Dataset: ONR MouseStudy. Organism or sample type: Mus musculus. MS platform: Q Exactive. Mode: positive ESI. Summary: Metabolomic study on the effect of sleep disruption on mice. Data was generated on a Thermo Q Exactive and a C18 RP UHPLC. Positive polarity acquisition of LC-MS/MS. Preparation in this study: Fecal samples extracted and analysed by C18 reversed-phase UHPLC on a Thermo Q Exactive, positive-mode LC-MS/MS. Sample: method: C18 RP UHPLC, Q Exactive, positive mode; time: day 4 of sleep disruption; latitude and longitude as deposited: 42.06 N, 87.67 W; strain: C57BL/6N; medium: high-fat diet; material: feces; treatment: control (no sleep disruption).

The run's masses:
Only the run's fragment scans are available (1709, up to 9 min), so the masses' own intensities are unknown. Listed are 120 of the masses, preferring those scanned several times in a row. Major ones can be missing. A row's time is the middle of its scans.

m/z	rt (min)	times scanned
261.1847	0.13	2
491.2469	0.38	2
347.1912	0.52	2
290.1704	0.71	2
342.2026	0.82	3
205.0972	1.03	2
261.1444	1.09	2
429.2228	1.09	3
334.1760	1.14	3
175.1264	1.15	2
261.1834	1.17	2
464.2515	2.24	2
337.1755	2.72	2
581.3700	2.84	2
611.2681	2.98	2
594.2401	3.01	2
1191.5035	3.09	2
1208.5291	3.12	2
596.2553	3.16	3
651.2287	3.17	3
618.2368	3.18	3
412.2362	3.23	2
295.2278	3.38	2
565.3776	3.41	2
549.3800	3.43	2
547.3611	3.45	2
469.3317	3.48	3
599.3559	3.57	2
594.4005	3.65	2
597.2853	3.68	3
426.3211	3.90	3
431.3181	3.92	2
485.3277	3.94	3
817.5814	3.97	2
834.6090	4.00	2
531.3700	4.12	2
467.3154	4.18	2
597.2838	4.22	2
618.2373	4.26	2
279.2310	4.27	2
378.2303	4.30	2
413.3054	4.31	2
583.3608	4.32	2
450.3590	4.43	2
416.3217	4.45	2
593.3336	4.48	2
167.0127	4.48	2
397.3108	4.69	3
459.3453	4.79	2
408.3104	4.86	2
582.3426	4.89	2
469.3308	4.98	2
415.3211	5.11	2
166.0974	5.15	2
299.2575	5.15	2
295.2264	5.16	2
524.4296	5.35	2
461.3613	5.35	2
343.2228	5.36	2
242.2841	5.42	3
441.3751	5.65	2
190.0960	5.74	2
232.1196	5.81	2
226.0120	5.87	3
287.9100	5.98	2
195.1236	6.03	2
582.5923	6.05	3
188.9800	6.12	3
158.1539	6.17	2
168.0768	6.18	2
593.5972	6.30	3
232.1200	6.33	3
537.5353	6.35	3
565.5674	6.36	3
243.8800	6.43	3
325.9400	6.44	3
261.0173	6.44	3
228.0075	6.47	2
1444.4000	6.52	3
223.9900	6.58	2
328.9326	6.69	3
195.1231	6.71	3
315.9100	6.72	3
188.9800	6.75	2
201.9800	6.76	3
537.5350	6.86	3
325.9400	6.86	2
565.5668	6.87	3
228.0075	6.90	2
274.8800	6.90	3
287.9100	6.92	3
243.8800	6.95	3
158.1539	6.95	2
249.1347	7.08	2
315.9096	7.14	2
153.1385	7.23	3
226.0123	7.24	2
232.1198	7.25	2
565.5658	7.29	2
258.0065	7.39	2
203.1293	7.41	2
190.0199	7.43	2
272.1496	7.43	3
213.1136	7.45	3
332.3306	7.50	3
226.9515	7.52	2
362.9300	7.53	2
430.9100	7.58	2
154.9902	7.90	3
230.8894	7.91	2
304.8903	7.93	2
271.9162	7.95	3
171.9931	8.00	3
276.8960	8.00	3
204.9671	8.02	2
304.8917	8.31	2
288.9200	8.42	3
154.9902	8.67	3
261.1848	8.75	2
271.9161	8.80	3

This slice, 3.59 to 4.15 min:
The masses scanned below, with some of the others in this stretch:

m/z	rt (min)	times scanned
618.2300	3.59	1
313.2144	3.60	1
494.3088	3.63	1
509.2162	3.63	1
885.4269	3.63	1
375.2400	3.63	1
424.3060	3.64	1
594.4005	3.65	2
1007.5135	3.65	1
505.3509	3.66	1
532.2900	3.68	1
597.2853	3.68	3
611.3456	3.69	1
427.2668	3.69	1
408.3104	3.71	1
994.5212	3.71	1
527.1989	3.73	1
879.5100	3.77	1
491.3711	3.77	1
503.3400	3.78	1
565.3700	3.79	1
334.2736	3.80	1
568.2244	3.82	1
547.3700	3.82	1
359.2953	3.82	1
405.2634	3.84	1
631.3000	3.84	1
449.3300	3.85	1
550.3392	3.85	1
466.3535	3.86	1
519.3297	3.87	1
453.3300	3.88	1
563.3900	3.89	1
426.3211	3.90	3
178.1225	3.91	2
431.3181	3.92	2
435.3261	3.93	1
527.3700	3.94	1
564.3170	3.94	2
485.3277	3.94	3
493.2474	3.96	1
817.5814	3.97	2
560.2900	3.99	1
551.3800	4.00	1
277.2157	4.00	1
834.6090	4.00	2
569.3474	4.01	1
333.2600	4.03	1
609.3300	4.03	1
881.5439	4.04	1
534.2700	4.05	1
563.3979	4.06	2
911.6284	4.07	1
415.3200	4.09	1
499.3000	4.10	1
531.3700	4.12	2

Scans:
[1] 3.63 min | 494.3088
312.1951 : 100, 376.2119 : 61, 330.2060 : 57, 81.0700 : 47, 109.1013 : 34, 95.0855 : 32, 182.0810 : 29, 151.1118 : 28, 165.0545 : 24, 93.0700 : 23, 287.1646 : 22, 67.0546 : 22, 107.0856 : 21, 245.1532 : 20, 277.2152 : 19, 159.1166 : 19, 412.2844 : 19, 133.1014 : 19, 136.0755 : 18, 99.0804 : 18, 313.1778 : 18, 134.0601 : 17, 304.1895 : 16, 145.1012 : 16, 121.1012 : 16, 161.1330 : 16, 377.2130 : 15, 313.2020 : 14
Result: C27H44NO7+; most likely C27H43NO7 as [M+H]+. No structure assigned. Confidence 0.71.
Fragment ions:
- 67.0546 = C5H7+
- 81.0700 = C6H9+
- 93.0700 = C7H9+
- 95.0855 = C7H11+
- 99.0804 = C6H11O+
- 107.0856 = C8H11+
- 109.1013 = C8H13+
- 121.1012 = C9H13+
- 133.1014 = C10H13+
- 134.0601 = C8H8NO+
- 136.0755 = C8H10NO+
- 145.1012 = C11H13+
- 151.1118 = C10H15O+
- 159.1166 = C12H15+
- 161.1330 = C12H17+
- 165.0545 = C9H9O3+
- 182.0810 = C9H12NO3+
- 245.1532 = C16H21O2+
- 277.2152 = C18H29O2+
- 287.1646 = C18H23O3+
- 304.1895 = C18H26NO3+
- 312.1951 = C17H28O5+•
- 313.2020 = C17H29O5+
- 330.2060 = C20H28NO3+
- 376.2119 = C21H30NO5+
- 412.2844 = C26H38NO3+

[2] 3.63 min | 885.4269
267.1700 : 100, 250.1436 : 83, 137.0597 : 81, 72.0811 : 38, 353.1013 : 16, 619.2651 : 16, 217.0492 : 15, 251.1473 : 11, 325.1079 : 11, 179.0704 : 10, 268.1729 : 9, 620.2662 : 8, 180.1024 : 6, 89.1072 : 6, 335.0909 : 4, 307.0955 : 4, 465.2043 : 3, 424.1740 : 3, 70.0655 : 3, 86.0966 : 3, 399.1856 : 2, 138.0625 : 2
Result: Small ions: 89.1072 C4H13N2+, 72.0811 C4H10N+. No formula scored well. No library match.

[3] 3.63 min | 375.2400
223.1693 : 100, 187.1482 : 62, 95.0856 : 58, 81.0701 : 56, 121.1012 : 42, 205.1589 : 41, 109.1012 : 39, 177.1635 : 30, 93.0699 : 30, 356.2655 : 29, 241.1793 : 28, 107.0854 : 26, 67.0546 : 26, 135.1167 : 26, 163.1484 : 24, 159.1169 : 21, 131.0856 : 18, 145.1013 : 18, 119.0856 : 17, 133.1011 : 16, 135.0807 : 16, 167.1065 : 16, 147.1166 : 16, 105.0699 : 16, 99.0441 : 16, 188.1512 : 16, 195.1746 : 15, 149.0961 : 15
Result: Small ions: 163.1484 C12H19+, 159.1169 C12H15+, 147.1166 C11H15+, 145.1013 C11H13+, 135.1167 C10H15+, 133.1011 C10H13+, 131.0856 C10H11+, 121.1012 C9H13+, 119.0856 C9H11+, 109.1012 C8H13+, 107.0854 C8H11+, 105.0699 C8H9+, 95.0856 C7H11+, 93.0699 C7H9+, 81.0701 C6H9+, 67.0546 C5H7+. Tentative formulas, best first: C19H35O7+ 0.22. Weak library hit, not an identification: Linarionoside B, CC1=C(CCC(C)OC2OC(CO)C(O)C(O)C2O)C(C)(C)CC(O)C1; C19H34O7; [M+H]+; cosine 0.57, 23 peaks.

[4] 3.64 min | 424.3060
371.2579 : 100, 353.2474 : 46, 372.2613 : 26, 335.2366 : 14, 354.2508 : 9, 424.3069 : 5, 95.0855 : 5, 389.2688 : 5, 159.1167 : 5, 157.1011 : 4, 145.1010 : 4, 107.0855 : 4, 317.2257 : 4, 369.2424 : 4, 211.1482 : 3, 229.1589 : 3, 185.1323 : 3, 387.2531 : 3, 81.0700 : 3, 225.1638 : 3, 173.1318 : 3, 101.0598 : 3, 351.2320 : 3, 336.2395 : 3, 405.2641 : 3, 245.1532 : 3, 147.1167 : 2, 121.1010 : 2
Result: Likely 3-Dehydrocholic acid, CC(CCC(=O)O)C1CCC2C3C(O)CC4CC(=O)CCC4(C)C3CC(O)C12C or a close isomer (C24H38O5, [M+NH4]+). Confidence 0.87. Class: Steroids and steroid derivatives.
Candidates for C24H38O5 [M+NH4]+, with the chance of each:
- 3-Dehydrocholic acid, CC(CCC(=O)O)C1CCC2C3C(O)CC4CC(=O)CCC4(C)C3CC(O)C12C: 39%
- none of these: 61%
Fragment ions:
- 95.0855 = C7H11+
- 159.1167 = C12H15+
- 335.2366 = C24H31O+
- 353.2474 = C24H33O2+
- 371.2579 = C24H35O3+ loss of 2 H2O + NH3
- 389.2688 = C24H37O4+ loss of H2O + NH3
- 424.3069 = C24H42NO5+ precursor

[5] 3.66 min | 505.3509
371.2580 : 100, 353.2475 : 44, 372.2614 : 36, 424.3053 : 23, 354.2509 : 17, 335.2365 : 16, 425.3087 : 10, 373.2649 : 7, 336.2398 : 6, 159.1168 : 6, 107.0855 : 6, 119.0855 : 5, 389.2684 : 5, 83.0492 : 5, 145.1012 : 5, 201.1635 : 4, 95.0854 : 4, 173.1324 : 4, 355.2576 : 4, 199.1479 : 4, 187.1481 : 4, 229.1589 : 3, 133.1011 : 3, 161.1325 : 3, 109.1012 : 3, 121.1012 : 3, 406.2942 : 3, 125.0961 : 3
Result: Composition C30H49O6+; not identified further. A better scan would help confirm this. Some main peaks are unassigned, so the spectrum may be mixed.

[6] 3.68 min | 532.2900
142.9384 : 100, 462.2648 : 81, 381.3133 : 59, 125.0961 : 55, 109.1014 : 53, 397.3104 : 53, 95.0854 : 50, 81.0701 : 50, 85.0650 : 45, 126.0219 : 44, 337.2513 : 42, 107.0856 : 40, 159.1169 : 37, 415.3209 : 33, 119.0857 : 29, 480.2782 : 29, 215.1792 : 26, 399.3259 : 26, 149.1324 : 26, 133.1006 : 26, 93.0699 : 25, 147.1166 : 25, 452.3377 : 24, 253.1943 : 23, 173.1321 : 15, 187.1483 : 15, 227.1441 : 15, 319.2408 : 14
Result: Small ions: 173.1321 C13H17+, 159.1169 C12H15+, 149.1324 C11H17+, 147.1166 C11H15+, 119.0857 C9H11+, 109.1014 C8H13+, 107.0856 C8H11+, 95.0854 C7H11+, 93.0699 C7H9+, 81.0701 C6H9+. No formula scored well. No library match.

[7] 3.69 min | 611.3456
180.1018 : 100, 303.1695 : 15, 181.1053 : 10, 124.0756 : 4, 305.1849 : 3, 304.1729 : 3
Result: Ion formula probably C33H47N4O7+. Confidence 0.88. Class: Tetrapyrroles and derivatives.
Fragment ions:
- 180.1018 = C10H14NO2+
- 303.1695 = C17H23N2O3+

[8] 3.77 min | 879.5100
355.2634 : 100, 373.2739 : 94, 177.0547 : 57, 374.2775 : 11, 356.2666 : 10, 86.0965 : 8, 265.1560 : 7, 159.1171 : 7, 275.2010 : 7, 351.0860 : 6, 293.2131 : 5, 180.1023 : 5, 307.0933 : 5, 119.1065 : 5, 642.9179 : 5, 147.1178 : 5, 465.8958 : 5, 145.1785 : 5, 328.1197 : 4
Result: Small ions: 159.1171 C12H15+, 119.1065 C6H15O2+, 86.0965 C5H12N+. No formula scored well. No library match.

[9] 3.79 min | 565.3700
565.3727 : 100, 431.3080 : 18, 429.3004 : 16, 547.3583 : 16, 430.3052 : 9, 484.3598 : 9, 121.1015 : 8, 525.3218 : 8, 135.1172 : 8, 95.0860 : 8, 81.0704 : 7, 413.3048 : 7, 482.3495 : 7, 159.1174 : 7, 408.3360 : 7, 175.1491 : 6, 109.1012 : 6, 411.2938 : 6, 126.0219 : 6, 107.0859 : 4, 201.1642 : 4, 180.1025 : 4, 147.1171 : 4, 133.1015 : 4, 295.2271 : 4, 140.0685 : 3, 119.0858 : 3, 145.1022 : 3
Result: Precursor loses H2O to 547.3583. Small ions: 159.1174 C12H15+, 147.1171 C11H15+, 145.1022 C11H13+, 135.1172 C10H15+, 133.1015 C10H13+, 121.1015 C9H13+, 119.0858 C9H11+, 109.1012 C8H13+, 107.0859 C8H11+, 95.0860 C7H11+, 81.0704 C6H9+. No formula scored well. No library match.

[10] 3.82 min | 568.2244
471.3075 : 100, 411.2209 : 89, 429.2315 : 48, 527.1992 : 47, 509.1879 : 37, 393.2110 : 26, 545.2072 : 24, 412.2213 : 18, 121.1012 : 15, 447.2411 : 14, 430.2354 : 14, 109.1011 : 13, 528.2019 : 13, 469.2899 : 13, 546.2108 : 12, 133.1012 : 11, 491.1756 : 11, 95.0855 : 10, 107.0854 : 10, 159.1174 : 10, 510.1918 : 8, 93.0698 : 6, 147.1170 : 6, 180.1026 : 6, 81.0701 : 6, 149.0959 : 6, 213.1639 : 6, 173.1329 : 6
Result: Small ions: 173.1329 C13H17+, 159.1174 C12H15+, 147.1170 C11H15+, 133.1012 C10H13+, 121.1012 C9H13+, 109.1011 C8H13+, 107.0854 C8H11+, 95.0855 C7H11+, 93.0698 C7H9+, 81.0701 C6H9+. No formula scored well. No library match.

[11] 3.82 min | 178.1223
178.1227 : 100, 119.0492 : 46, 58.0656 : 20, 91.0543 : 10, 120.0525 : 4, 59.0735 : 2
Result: Composition C11H16NO+; not identified further. Confidence 1.00. Class: Benzene and substituted derivatives.
Candidates for C11H16NO [M]+, with the chance of each:
- (3-formylphenyl)methyl-trimethylazanium, C[N+](C)(C)Cc1cccc(C=O)c1: 34%
- (2-formylphenyl)methyl-trimethylazanium, C[N+](C)(C)Cc1ccccc1C=O: 27%
- trimethyl(phenacyl)azanium, C[N+](C)(C)CC(=O)c1ccccc1: 16%
- (4-formylphenyl)methyl-trimethylazanium, C[N+](C)(C)Cc1ccc(C=O)cc1: 4%
- none of these: 19%
Fragment ions:
- 58.0656 = C3H8N+
- 91.0543 = C7H7+ loss of C4H9NO
- 119.0492 = C8H7O+ loss of C3H9N
- 178.1227 = C11H16NO+ precursor

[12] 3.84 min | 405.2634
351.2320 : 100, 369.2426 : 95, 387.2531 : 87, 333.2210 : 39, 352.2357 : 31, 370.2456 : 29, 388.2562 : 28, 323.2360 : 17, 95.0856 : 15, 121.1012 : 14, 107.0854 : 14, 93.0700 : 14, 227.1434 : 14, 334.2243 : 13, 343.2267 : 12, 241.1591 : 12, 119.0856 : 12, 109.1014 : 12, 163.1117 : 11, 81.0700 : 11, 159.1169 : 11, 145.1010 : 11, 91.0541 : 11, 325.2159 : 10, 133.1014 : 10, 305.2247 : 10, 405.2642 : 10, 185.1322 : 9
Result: C24H37O5+; most likely C24H36O5 as [M+H]+. No structure assigned. Confidence 0.84. Class: Steroids and steroid derivatives.
Candidates for C24H36O5 [M+H]+, with the chance of each:
- 12alpha-hydroxy-3,7-diketocholanic acid, CC(CCC(=O)O)C1CCC2C3C(=O)CC4CC(=O)CCC4(C)C3CC(O)C12C: 15%
- 3alpha,12alpha-Dihydroxy-6-oxo-5beta-chol-7-en-24-oic Acid, CC(CCC(=O)O)C1CCC2C3=CC(=O)C4CC(O)CCC4(C)C3CC(O)C21C: 9%
- 6,7-diketolithocholic acid, CC(CCC(=O)O)C1CCC2C3C(=O)C(=O)C4CC(O)CCC4(C)C3CCC12C: 4%
- 3alpha-Hydroxy-1,7-dioxo-5beta-cholan-24-oic Acid, CC(CCC(=O)O)C1CCC2C3C(=O)CC4CC(O)CC(=O)C4(C)C3CCC12C: 4%
- 2beta,3beta-Dihydroxy-6-oxo-5alpha-chol-7-en-24-oic acid, CC(CCC(=O)O)C1CCC2C3=CC(=O)C4CC(O)C(O)CC4(C)C3CCC21C: 3%
- none of these: 65%
Fragment ions:
- 81.0700 = C6H9+
- 91.0541 = C7H7+
- 93.0700 = C7H9+
- 95.0856 = C7H11+
- 107.0854 = C8H11+
- 109.1014 = C8H13+
- 119.0856 = C9H11+
- 121.1012 = C9H13+
- 133.1014 = C10H13+
- 145.1010 = C11H13+
- 159.1169 = C12H15+
- 163.1117 = C11H15O+
- 185.1322 = C14H17+
- 227.1434 = C16H19O+
- 241.1591 = C17H21O+
- 305.2247 = C23H29+
- 323.2360 = C23H31O+
- 325.2159 = C22H29O2+
- 333.2210 = C24H29O+
- 343.2267 = C22H31O3+ loss of C2H6O2
- 351.2320 = C24H31O2+ loss of 3 H2O
- 369.2426 = C24H33O3+ loss of 2 H2O
- 387.2531 = C24H35O4+ loss of H2O
- 405.2642 = C24H37O5+ precursor

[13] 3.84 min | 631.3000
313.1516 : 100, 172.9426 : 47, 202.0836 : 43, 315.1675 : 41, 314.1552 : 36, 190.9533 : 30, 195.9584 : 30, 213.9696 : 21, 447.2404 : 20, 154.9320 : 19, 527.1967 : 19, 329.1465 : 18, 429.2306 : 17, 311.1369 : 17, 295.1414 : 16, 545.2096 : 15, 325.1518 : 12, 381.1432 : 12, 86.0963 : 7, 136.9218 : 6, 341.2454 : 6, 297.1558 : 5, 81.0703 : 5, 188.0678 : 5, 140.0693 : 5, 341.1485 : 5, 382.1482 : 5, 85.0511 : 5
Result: Small ions: 86.0963 C5H12N+, 81.0703 C6H9+. No formula scored well. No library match.

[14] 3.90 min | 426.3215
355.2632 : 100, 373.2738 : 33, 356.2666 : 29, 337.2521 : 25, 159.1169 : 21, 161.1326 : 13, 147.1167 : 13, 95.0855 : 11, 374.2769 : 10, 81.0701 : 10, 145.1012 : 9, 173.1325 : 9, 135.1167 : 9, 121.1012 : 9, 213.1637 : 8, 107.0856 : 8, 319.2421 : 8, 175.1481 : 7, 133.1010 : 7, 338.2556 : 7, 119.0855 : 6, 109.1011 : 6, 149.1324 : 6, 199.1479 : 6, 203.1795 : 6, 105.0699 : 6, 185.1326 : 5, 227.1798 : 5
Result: [M+NH4]+ of C24H40O5. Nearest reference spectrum cholic acid, CC(CCC(=O)O)C1CCC2C3C(O)CC4CC(O)CCC4(C)C3CC(O)C12C; the fit is partial, so an isomer is as likely.
Fragment ions:
- 81.0701 = C6H9+
- 95.0855 = C7H11+
- 105.0699 = C8H9+
- 107.0856 = C8H11+
- 109.1011 = C8H13+
- 119.0855 = C9H11+
- 121.1012 = C9H13+
- 133.1010 = C10H13+
- 135.1167 = C10H15+
- 145.1012 = C11H13+
- 147.1167 = C11H15+
- 149.1324 = C11H17+
- 159.1169 = C12H15+
- 161.1326 = C12H17+
- 173.1325 = C13H17+
- 175.1481 = C13H19+
- 185.1326 = C14H17+
- 199.1479 = C15H19+
- 213.1637 = C16H21+
- 227.1798 = C17H23+
- 337.2521 = C24H33O+
- 355.2632 = C24H35O2+
- 373.2738 = C24H37O3+ loss of 2 H2O + NH3

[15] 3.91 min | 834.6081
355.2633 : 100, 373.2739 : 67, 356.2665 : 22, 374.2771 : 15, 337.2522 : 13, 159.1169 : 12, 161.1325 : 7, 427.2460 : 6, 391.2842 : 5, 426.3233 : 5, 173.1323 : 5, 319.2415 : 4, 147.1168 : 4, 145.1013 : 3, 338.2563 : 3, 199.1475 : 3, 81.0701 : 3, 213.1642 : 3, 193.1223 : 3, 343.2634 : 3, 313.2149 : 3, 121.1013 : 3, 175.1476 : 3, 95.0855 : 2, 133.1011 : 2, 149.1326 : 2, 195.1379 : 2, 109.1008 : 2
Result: Composition C48H84NO10+; not identified further. Confidence 0.95.
Fragment ions:
- 159.1169 = C12H15+
- 161.1325 = C12H17+
- 173.1323 = C13H17+
- 319.2415 = C24H31+
- 337.2522 = C24H33O+
- 355.2633 = C24H35O2+
- 373.2739 = C24H37O3+
- 391.2842 = C24H39O4+
- 426.3233 = C24H44NO5+
- 427.2460 = C26H35O5+

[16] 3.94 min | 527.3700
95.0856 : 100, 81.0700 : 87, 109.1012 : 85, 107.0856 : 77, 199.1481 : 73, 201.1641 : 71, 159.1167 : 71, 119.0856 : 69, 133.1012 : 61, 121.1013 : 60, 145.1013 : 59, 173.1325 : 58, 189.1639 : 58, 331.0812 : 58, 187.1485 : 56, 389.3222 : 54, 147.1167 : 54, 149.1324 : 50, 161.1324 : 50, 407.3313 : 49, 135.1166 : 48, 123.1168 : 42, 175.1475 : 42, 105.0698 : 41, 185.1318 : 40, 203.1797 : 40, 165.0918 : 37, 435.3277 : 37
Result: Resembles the [M+H-H2O]+ spectrum of Asiatic Acid (CC1CCC2(C(=O)O)CCC3(C)C(=CCC4C5(C)CC(O)C(O)C(C)(CO)C5CCC43C)C2C1C, m/z 471.3469); the precursor differs by +C3H4O. Ion formula C33H51O5+. Treat the relationship as a lead only.
Fragment ions:
- 81.0700 = C6H9+
- 95.0856 = C7H11+
- 105.0698 = C8H9+
- 107.0856 = C8H11+
- 109.1012 = C8H13+
- 119.0856 = C9H11+
- 121.1013 = C9H13+
- 133.1012 = C10H13+
- 135.1166 = C10H15+
- 145.1013 = C11H13+
- 147.1167 = C11H15+
- 149.1324 = C11H17+
- 159.1167 = C12H15+
- 161.1324 = C12H17+
- 173.1325 = C13H17+
- 175.1475 = C13H19+
- 187.1485 = C14H19+
- 189.1639 = C14H21+
- 199.1481 = C15H19+
- 201.1641 = C15H21+
- 203.1797 = C15H23+
- 407.3313 = C29H43O+
- 435.3277 = C30H43O2+ loss of C3H8O3

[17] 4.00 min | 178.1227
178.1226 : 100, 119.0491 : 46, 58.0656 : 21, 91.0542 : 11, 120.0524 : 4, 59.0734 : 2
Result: Composition C11H16NO+; not identified further. Confidence 1.00. Class: Benzene and substituted derivatives.
Candidates for C11H16NO [M]+, with the chance of each:
- (3-formylphenyl)methyl-trimethylazanium, C[N+](C)(C)Cc1cccc(C=O)c1: 34%
- (2-formylphenyl)methyl-trimethylazanium, C[N+](C)(C)Cc1ccccc1C=O: 27%
- trimethyl(phenacyl)azanium, C[N+](C)(C)CC(=O)c1ccccc1: 16%
- (4-formylphenyl)methyl-trimethylazanium, C[N+](C)(C)Cc1ccc(C=O)cc1: 4%
- none of these: 19%
Fragment ions:
- 58.0656 = C3H8N+
- 91.0542 = C7H7+ loss of C4H9NO
- 119.0491 = C8H7O+ loss of C3H9N
- 178.1226 = C11H16NO+ precursor

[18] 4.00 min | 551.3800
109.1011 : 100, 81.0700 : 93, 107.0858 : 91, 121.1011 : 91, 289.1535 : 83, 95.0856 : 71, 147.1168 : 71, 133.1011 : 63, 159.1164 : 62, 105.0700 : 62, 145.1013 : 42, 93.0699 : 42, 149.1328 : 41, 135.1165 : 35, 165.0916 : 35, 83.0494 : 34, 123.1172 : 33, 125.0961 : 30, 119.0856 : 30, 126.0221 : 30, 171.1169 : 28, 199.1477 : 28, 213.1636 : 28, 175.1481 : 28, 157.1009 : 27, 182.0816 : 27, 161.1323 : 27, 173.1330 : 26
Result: Small ions: 173.1330 C13H17+, 171.1169 C13H15+, 161.1323 C12H17+, 159.1164 C12H15+, 157.1009 C12H13+, 149.1328 C11H17+, 147.1168 C11H15+, 145.1013 C11H13+, 135.1165 C10H15+, 133.1011 C10H13+, 123.1172 C9H15+, 121.1011 C9H13+, 119.0856 C9H11+, 109.1011 C8H13+, 107.0858 C8H11+, 105.0700 C8H9+, 95.0856 C7H11+, 93.0699 C7H9+, 81.0700 C6H9+. No formula scored well. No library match.

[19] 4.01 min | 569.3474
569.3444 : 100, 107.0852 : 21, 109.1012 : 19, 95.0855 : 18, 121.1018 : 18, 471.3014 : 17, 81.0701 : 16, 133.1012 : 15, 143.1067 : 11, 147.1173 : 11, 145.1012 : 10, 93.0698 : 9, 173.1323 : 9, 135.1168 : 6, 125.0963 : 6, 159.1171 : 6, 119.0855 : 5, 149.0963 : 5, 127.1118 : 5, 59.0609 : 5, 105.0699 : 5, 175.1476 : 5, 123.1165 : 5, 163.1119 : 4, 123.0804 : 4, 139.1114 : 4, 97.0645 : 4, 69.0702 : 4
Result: Small ions: 173.1323 C13H17+, 159.1171 C12H15+, 147.1173 C11H15+, 145.1012 C11H13+, 135.1168 C10H15+, 133.1012 C10H13+, 123.1165 C9H15+, 121.1018 C9H13+, 119.0855 C9H11+, 109.1012 C8H13+, 107.0852 C8H11+, 105.0699 C8H9+, 95.0855 C7H11+, 93.0698 C7H9+, 81.0701 C6H9+, 69.0702 C5H9+, 59.0609 C2H7N2+. No formula scored well. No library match.

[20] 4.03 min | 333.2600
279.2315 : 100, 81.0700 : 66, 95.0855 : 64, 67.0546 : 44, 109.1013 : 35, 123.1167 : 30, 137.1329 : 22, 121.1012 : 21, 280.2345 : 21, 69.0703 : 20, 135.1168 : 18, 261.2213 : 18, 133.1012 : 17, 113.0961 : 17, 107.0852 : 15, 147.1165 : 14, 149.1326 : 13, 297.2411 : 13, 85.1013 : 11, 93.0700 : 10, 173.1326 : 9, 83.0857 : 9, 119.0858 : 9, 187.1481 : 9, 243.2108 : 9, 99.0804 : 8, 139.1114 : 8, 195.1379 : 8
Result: C18H37O5+; most likely C18H36O5 as [M+H]+. No structure assigned. Confidence 0.98. Class: Fatty Acyls.
Candidates for C18H36O5 [M+H]+, with the chance of each:
- CCCCCC(O)C(O)CC(O)CCCCCCCCC(=O)O (in silico): 5%
- 9,10,13-trihydroxystearic acid, CCCCCC(O)CCC(O)C(O)CCCCCCCC(=O)O: 4%
- 9,12,13-trihydroxyoctadecanoic acid, CCCCCC(O)C(O)CCC(O)CCCCCCCC(=O)O (in silico): 3%
- none of these: 88%
Fragment ions:
- 67.0546 = C5H7+
- 69.0703 = C5H9+
- 81.0700 = C6H9+
- 83.0857 = C6H11+
- 85.1013 = C6H13+
- 93.0700 = C7H9+
- 95.0855 = C7H11+
- 99.0804 = C6H11O+
- 107.0852 = C8H11+
- 109.1013 = C8H13+
- 113.0961 = C7H13O+
- 119.0858 = C9H11+
- 121.1012 = C9H13+
- 123.1167 = C9H15+
- 133.1012 = C10H13+
- 135.1168 = C10H15+
- 137.1329 = C10H17+
- 139.1114 = C9H15O+
- 147.1165 = C11H15+
- 149.1326 = C11H17+
- 173.1326 = C13H17+
- 243.2108 = C18H27+
- 261.2213 = C18H29O+
- 279.2315 = C18H31O2+ loss of 3 H2O
- 297.2411 = C18H33O3+ loss of 2 H2O

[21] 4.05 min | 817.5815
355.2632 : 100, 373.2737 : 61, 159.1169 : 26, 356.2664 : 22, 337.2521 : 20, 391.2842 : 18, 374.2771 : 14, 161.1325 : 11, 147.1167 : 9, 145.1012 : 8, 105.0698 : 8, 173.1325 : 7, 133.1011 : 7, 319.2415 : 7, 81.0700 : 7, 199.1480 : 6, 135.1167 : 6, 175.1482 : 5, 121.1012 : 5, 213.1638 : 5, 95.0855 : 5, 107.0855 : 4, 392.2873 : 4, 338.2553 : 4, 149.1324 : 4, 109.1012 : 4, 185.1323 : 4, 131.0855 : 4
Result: Comes out with scan 14, and together they fit one molecule, C24H40O5, as [M+NH4]+ there and [2M+H]+ here. The ion is then C48H81O10+.
Fragment ions:
- 81.0700 = C6H9+
- 95.0855 = C7H11+
- 105.0698 = C8H9+
- 107.0855 = C8H11+
- 121.1012 = C9H13+
- 133.1011 = C10H13+
- 135.1167 = C10H15+
- 145.1012 = C11H13+
- 147.1167 = C11H15+
- 149.1324 = C11H17+
- 159.1169 = C12H15+
- 161.1325 = C12H17+
- 173.1325 = C13H17+
- 175.1482 = C13H19+
- 199.1480 = C15H19+
- 213.1638 = C16H21+
- 319.2415 = C24H31+
- 337.2521 = C24H33O+
- 355.2632 = C24H35O2+
- 373.2737 = C24H37O3+
- 391.2842 = C24H39O4+

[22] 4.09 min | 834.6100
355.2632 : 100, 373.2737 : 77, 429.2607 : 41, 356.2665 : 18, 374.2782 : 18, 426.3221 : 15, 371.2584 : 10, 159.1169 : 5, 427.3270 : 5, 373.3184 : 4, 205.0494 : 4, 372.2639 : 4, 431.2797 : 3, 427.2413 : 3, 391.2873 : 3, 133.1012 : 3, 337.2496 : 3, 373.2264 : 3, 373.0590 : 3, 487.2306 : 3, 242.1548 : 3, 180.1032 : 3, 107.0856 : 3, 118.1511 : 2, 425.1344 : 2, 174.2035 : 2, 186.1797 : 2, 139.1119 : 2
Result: Ion formula probably C48H84NO10+. Confidence 0.53.
Fragment ions:
- 159.1169 = C12H15+
- 355.2632 = C24H35O2+
- 371.2584 = C24H35O3+
- 373.2737 = C24H37O3+
- 426.3221 = C24H44NO5+

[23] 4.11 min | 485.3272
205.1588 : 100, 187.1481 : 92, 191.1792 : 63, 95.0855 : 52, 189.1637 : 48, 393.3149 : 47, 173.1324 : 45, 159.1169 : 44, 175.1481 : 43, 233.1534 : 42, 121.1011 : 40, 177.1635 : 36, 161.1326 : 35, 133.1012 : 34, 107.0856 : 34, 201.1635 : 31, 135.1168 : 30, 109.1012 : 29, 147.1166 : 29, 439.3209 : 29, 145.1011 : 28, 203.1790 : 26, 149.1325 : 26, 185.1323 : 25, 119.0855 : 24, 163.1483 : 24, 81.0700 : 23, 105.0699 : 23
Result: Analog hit: arjunic acid | CC1(C)CCC2(C(=O)O)CCC3(C)C(=CCC4C5(C)CC(O)C(O)C(C)(C)C5CCC43C)C2C1O | [M+H-H2O]+ | delta +13.9793 | +O -H2. Ion formula C30H45O5+. Most simply CH2 oxidized to a carbonyl, position undetermined. The link is tentative.
Fragment ions:
- 95.0855 = C7H11+
- 105.0699 = C8H9+
- 107.0856 = C8H11+
- 109.1012 = C8H13+
- 119.0855 = C9H11+
- 121.1011 = C9H13+
- 133.1012 = C10H13+
- 135.1168 = C10H15+
- 145.1011 = C11H13+
- 147.1166 = C11H15+
- 149.1325 = C11H17+
- 159.1169 = C12H15+
- 161.1326 = C12H17+
- 163.1483 = C12H19+
- 173.1324 = C13H17+
- 175.1481 = C13H19+
- 177.1635 = C13H21+
- 185.1323 = C14H17+
- 187.1481 = C14H19+
- 189.1637 = C14H21+
- 191.1792 = C14H23+
- 201.1635 = C15H21+
- 203.1790 = C15H23+
- 205.1588 = C14H21O+
- 439.3209 = C29H43O3+ loss of CH2O2

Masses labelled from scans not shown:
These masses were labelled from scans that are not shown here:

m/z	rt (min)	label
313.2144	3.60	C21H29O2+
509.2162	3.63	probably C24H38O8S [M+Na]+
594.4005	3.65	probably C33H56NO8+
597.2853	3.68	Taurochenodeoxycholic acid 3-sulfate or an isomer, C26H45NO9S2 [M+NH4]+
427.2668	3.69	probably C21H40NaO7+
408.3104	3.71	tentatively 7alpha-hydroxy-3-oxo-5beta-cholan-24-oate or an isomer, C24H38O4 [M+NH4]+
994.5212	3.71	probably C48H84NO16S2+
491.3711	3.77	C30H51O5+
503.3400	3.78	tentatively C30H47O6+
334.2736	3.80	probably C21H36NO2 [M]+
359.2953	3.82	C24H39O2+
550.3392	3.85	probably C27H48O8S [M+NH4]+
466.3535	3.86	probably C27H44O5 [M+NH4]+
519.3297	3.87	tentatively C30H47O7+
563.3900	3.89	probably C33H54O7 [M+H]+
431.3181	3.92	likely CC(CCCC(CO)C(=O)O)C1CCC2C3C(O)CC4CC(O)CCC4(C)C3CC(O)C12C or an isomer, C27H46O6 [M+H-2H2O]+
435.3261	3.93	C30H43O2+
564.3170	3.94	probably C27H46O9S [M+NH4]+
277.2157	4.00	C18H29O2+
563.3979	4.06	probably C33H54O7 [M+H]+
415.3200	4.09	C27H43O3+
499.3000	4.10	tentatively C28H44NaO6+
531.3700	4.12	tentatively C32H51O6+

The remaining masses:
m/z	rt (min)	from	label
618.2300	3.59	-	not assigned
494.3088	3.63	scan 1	probably C27H43NO7 [M+H]+
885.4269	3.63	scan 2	not assigned
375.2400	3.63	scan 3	not assigned
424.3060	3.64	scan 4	likely 3-Dehydrocholic acid or an isomer, C24H38O5 [M+NH4]+
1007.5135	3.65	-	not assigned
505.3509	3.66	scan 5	probably C30H49O6+ (the spectrum may be mixed)
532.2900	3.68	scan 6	not assigned
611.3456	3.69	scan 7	tentatively C33H47N4O7+
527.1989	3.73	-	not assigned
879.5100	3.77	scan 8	not assigned
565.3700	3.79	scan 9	not assigned
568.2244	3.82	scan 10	not assigned
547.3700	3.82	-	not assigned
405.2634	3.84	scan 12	probably C24H36O5 [M+H]+
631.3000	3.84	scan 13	not assigned
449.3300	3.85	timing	probably [M+H-H2O]+ of the molecule that gives 431.3181 (C27H46O6)
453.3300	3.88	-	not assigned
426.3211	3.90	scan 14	tentatively cholic acid or an isomer, C24H40O5 [M+NH4]+
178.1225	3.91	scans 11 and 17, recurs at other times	C11H16NO+ (perhaps background, or a peak's tail)
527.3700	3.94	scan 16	C33H51O5+
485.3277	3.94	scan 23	C30H45O5+
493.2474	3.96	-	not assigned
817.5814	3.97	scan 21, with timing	probably [2M+H]+ of the molecule that gives 426.3211 (tentatively cholic acid or an isomer)
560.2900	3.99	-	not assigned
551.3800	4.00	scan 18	not assigned
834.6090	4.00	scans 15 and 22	C48H84NO10+
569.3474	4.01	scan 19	not assigned
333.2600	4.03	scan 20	probably C18H36O5 [M+H]+
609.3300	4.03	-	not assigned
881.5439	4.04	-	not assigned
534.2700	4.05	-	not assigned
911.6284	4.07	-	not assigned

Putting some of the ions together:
- At 3.90 min, 2 masses probably come from one molecule, tentatively cholic acid or an isomer (C24H40O5): 426.3211 [M+NH4]+ and 817.5814 [2M+H]+.
- At 3.92 min, 2 masses probably come from one molecule, likely CC(CCCC(CO)C(=O)O)C1CCC2C3C(O)CC4CC(O)CCC4(C)C3CC(O)C12C or an isomer (C27H46O6): 431.3181 [M+H-2H2O]+ and 449.3300 [M+H-H2O]+.